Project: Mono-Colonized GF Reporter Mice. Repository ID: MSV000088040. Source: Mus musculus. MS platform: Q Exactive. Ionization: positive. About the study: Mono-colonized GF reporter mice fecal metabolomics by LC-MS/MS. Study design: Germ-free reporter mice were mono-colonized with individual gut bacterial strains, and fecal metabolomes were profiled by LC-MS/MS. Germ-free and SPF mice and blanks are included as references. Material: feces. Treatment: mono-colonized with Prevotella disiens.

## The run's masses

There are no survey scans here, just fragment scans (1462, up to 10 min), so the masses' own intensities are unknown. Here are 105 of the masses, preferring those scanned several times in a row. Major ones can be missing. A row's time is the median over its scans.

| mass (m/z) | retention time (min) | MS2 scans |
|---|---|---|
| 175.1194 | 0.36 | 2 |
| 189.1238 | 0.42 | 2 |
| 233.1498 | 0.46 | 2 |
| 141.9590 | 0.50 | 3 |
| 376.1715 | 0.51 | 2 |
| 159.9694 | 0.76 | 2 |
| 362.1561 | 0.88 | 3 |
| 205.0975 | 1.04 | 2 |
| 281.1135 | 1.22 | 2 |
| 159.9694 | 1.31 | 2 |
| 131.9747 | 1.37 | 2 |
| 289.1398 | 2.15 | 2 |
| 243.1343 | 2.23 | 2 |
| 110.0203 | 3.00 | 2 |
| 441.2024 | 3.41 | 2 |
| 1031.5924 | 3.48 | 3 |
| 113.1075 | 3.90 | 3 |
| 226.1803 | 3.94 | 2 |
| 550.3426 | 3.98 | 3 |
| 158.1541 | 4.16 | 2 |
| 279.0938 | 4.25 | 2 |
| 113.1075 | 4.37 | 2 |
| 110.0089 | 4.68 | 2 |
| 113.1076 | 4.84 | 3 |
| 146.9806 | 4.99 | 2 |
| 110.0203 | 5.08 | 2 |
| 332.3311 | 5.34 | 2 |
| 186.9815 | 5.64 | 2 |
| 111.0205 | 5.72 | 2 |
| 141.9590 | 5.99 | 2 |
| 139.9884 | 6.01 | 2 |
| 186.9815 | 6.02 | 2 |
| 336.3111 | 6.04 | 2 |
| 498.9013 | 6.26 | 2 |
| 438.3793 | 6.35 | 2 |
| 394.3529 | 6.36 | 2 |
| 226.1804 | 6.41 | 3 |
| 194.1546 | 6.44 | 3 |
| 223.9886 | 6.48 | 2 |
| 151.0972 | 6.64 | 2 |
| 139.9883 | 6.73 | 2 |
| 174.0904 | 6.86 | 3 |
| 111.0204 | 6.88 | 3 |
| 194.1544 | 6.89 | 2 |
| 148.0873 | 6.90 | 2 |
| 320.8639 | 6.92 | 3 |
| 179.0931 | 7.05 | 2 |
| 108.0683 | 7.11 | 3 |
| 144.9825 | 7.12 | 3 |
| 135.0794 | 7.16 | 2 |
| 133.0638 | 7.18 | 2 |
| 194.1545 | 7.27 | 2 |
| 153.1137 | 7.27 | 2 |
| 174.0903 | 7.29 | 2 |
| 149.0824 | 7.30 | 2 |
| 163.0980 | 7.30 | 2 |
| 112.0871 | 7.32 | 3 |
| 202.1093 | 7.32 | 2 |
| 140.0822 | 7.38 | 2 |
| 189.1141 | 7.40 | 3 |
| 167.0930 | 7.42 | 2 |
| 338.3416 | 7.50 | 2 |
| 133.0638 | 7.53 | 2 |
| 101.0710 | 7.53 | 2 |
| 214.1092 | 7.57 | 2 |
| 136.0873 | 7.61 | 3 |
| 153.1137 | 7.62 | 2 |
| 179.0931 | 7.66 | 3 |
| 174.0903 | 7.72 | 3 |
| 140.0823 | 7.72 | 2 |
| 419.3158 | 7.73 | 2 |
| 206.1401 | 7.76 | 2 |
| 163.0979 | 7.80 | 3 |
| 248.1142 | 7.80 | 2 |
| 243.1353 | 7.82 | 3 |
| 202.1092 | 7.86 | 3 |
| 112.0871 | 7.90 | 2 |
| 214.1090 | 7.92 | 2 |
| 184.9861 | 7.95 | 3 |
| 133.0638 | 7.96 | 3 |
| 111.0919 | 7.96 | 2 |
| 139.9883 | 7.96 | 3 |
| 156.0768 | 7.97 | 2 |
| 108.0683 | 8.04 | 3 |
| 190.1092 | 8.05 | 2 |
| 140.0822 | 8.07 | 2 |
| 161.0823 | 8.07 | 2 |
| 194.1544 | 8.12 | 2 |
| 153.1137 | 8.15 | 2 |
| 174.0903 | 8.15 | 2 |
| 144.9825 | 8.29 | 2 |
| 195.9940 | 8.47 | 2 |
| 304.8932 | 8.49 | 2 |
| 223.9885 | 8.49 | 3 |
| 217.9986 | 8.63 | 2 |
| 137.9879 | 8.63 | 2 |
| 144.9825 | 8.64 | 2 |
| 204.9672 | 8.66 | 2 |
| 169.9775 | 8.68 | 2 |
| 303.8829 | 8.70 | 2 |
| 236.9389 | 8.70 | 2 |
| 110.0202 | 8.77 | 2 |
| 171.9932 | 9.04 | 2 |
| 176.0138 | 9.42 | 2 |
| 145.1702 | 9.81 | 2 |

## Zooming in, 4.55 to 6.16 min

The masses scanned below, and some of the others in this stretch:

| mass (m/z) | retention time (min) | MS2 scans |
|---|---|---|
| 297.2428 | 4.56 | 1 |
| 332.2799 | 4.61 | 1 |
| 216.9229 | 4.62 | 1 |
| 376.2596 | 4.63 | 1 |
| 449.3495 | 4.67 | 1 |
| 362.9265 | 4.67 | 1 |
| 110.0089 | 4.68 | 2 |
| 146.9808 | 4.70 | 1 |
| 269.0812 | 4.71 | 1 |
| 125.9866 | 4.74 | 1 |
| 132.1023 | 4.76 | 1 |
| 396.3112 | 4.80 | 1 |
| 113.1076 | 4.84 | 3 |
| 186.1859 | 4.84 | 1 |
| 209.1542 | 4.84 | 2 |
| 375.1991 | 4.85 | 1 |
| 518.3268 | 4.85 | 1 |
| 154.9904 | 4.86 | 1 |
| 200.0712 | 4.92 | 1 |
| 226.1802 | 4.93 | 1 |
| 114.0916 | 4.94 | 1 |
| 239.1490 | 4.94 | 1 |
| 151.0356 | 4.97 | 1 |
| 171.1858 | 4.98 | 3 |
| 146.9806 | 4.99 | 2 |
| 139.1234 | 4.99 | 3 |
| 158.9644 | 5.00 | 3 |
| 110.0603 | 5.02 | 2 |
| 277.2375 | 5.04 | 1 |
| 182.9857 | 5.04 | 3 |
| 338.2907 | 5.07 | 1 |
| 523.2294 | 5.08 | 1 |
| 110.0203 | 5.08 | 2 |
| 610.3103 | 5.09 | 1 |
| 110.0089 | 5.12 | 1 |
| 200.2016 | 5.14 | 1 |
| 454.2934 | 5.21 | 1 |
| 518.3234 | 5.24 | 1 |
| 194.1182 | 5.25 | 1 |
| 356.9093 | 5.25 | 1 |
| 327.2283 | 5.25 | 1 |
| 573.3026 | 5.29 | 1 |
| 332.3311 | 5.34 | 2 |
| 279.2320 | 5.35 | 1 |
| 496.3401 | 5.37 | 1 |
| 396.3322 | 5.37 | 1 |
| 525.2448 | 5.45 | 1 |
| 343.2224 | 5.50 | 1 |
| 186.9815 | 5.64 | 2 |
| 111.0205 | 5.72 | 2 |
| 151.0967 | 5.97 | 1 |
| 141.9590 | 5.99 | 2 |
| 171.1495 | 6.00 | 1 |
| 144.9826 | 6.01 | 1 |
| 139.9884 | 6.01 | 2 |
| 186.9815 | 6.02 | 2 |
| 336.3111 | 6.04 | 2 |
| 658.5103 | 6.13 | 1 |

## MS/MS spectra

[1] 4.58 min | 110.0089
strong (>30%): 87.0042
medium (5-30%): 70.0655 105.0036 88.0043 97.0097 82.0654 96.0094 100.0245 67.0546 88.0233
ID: Probably not a sample metabolite as such: magnesium adduct ion, MgC3H4NO2+.

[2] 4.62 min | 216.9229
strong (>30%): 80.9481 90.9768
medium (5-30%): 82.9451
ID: Probably not a sample metabolite as such: salt cluster ion, C2O2ClF3Na3+.

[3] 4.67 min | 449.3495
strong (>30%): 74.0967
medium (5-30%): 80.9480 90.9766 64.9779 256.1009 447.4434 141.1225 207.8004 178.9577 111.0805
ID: Fragments with one fitting formula: 111.0805 C7H11O+, 74.0967 C4H12N+.

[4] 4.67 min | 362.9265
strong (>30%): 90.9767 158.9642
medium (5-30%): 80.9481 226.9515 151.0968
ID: Likely salt cluster ion.

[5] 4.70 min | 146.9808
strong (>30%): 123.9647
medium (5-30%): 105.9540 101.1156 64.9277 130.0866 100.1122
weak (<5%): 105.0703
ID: Likely inorganic or metal-containing ion.

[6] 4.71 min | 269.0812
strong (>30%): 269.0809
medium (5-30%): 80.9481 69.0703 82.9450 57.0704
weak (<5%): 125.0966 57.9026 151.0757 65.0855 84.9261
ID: Tentative composition C16H13O4+. Another ion of the same compound would help confirm this.

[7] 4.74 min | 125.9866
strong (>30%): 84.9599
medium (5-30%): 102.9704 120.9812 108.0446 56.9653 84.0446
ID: Probably not a sample metabolite as such: calcium adduct ion, CaC3H4NO2+.

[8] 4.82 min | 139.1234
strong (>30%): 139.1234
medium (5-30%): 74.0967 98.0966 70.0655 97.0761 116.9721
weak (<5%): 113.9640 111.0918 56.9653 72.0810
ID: Tentative composition C8H15N2+. This spectrum alone may not be enough to confirm it.

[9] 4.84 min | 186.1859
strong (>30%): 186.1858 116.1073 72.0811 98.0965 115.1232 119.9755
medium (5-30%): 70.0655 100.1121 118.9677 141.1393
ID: Peaks explained: 116.1073 C6H14NO+, 100.1121 C6H14N+, 98.0965 C6H12N+, 72.0811 C4H10N+, 70.0655 C4H8N+. Ion C11H24NO+, likely [M+H]+ of C11H23NO; structure open.

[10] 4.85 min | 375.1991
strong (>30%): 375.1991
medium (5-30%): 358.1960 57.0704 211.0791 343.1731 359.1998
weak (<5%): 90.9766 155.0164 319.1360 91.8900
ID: Fragment formulas: 343.1731 C21H27O2S+, 211.0791 C11H15O2S+, 155.0164 C7H7O2S+, 57.0704 C4H9+. Ion C22H31O3S+, likely [M+H]+ of C22H30O3S; structure open. Class: Benzene and substituted derivatives.
Candidates for C22H30O3S [M+H]+, with the chance of each: Cc1cc(O)c(C(C)(C)C)cc1S(=O)c1cc(C(C)(C)C)c(O)cc1C (36%) | Cc1cc(S(=O)c2cc(C)c(O)c(C(C)(C)C)c2)cc(C(C)(C)C)c1O (18%) | none of these (46%)

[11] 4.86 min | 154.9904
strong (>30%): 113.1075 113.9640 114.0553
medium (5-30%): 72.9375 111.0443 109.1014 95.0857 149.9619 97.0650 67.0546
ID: Likely inorganic or metal-containing ion. This scan alone may not settle the call.

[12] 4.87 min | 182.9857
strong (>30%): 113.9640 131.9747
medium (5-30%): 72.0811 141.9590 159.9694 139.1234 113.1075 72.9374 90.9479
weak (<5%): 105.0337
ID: Likely inorganic or metal-containing ion.

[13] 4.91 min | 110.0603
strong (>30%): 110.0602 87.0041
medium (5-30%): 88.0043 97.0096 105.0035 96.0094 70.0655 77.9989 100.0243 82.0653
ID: Tentative composition C6H8NO+. This spectrum alone may not be enough to confirm it. Some main peaks are unassigned, so the spectrum may be mixed.

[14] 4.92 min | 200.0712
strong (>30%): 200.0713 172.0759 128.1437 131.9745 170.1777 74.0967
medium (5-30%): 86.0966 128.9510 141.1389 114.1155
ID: Losses from the precursor: CO to 172.0759.

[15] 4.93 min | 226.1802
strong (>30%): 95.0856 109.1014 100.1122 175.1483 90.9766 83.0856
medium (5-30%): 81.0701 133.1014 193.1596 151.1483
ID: Peaks explained: 109.1014 C8H13+, 100.1122 C6H14N+, 95.0856 C7H11+. Tentative composition C13H24NO2+.

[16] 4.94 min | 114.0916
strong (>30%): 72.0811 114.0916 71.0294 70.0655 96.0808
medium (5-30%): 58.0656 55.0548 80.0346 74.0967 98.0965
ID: Fragment formulas: 96.0808 C6H10N+, 72.0811 C4H10N+, 70.0655 C4H8N+. Ion C6H12NO+, likely [M+H]+ of C6H11NO; structure open.
Candidates for C6H11NO [M+H]+, with the chance of each: 3-iminohexan-2-one, CCCC(=N)C(C)=O (8%) | 2-Acetylpyrrolidine, CC(=O)C1CCCN1 (5%) | 5-iminohexan-2-one, CC(=N)CCC(C)=O (3%) | none of these (84%)

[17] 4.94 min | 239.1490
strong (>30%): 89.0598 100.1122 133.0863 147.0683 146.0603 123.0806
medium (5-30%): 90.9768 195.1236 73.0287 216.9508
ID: Fragment formulas: 195.1236 C8H19O5+, 133.0863 C6H13O3+, 123.0806 C8H11O+, 89.0598 C4H9O2+. Tentatively pentaethylene glycol, OCCOCCOCCOCCOCCO (C10H22O6, [M+H]+).
Candidates for C10H22O6 [M+H]+, with the chance of each: pentaethylene glycol, OCCOCCOCCOCCOCCO (51%) | none of these (49%)

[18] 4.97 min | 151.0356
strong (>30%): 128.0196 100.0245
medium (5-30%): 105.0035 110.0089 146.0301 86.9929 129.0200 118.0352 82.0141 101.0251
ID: Probably not a sample metabolite as such: magnesium adduct ion, MgC5H7N2O2+.

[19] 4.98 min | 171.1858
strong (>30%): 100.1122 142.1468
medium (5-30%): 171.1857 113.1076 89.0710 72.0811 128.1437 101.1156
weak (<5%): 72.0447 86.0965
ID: Ion C10H23N2+, likely [M+H]+ of C10H22N2; structure open.
Candidates for C10H22N2 [M+H]+, with the chance of each: N,N,N',N'-tetraethylethene-1,2-diamine, CCN(C=CN(CC)CC)CC (17%) | none of these (83%)

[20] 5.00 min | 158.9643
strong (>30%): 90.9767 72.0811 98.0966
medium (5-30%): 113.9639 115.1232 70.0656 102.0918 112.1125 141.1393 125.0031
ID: Unknown.

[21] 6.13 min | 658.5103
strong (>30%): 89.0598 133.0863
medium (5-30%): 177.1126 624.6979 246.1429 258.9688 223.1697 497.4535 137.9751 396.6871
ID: Assigned product ions: 223.1697 C14H23O2+, 177.1126 C8H17O4+, 133.0863 C6H13O3+, 89.0598 C4H9O2+. Ion C33H72NO11+, likely [M+NH4]+ of C33H68O11; structure open.

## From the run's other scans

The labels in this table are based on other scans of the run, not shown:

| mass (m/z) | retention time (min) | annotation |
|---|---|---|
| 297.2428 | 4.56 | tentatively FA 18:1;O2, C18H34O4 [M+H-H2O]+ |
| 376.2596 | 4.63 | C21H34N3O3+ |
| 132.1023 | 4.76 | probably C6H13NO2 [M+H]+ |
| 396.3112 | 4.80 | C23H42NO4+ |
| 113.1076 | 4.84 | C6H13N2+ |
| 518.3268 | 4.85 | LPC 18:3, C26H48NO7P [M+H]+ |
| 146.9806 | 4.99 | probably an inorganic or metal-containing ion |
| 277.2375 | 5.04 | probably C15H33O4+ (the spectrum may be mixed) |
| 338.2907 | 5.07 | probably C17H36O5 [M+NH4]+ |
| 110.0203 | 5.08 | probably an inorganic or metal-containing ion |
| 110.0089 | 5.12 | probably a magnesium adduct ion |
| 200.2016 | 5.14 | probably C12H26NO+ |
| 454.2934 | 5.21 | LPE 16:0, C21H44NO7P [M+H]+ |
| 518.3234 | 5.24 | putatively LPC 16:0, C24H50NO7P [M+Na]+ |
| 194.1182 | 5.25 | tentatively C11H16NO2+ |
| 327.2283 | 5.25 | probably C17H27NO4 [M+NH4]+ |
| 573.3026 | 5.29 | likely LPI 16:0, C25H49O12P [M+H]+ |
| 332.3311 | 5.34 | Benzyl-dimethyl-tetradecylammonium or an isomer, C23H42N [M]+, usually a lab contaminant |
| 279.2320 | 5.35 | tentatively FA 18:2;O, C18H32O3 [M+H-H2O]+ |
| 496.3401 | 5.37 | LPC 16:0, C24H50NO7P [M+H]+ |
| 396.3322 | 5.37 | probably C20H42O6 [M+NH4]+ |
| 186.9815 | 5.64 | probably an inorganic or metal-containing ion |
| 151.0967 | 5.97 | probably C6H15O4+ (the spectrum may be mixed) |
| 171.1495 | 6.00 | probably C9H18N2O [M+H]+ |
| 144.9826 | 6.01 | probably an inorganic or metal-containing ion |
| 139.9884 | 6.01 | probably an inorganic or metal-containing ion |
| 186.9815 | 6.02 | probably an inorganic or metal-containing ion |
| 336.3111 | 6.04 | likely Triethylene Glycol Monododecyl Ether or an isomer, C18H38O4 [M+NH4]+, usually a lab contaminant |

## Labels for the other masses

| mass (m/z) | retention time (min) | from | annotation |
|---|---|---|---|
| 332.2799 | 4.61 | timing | probably [M+NH4]+ of the molecule that gives 297.2428 (tentatively FA 18:1;O2) |
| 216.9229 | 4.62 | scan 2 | probably a salt cluster ion |
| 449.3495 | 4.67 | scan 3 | unknown |
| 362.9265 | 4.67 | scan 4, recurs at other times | probably a salt cluster ion (perhaps background, or a peak's tail) |
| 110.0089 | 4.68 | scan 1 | probably a magnesium adduct ion |
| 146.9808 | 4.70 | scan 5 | probably an inorganic or metal-containing ion |
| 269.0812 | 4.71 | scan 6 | tentatively C16H13O4+ |
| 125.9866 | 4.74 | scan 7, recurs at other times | probably a calcium adduct ion (perhaps background, or a peak's tail) |
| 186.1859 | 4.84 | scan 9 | probably C11H23NO [M+H]+ |
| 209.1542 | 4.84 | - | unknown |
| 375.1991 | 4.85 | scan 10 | probably C22H30O3S [M+H]+ |
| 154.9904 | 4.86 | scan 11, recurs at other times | probably an inorganic or metal-containing ion (perhaps background, or a peak's tail) |
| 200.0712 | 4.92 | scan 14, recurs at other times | unknown (perhaps background, or a peak's tail) |
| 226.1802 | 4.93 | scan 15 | tentatively C13H24NO2+ |
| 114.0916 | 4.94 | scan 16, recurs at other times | probably C6H11NO [M+H]+ (perhaps background, or a peak's tail) |
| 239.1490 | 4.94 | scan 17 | tentatively pentaethylene glycol, C10H22O6 [M+H]+, usually a lab contaminant |
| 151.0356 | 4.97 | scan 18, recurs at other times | probably a magnesium adduct ion (perhaps background, or a peak's tail) |
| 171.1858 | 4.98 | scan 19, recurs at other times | probably C10H22N2 [M+H]+ (perhaps background, or a peak's tail) |
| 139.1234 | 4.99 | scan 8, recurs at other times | tentatively C8H15N2+ (perhaps background, or a peak's tail) |
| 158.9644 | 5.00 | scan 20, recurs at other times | unknown (perhaps background, or a peak's tail) |
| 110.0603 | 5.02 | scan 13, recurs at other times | tentatively C6H8NO+ (the spectrum may be mixed) (perhaps background, or a peak's tail) |
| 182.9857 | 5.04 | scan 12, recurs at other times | probably an inorganic or metal-containing ion (perhaps background, or a peak's tail) |
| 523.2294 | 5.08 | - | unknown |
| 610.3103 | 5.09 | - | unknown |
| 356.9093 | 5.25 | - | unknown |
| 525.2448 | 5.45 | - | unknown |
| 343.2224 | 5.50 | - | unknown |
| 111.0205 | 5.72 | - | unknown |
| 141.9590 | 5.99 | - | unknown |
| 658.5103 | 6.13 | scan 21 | probably C33H68O11 [M+NH4]+ |

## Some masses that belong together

- At 4.56 min, 2 masses probably come from one molecule, tentatively FA 18:1;O2 (C18H34O4): 297.2428 [M+H-H2O]+ and 332.2799 [M+NH4]+.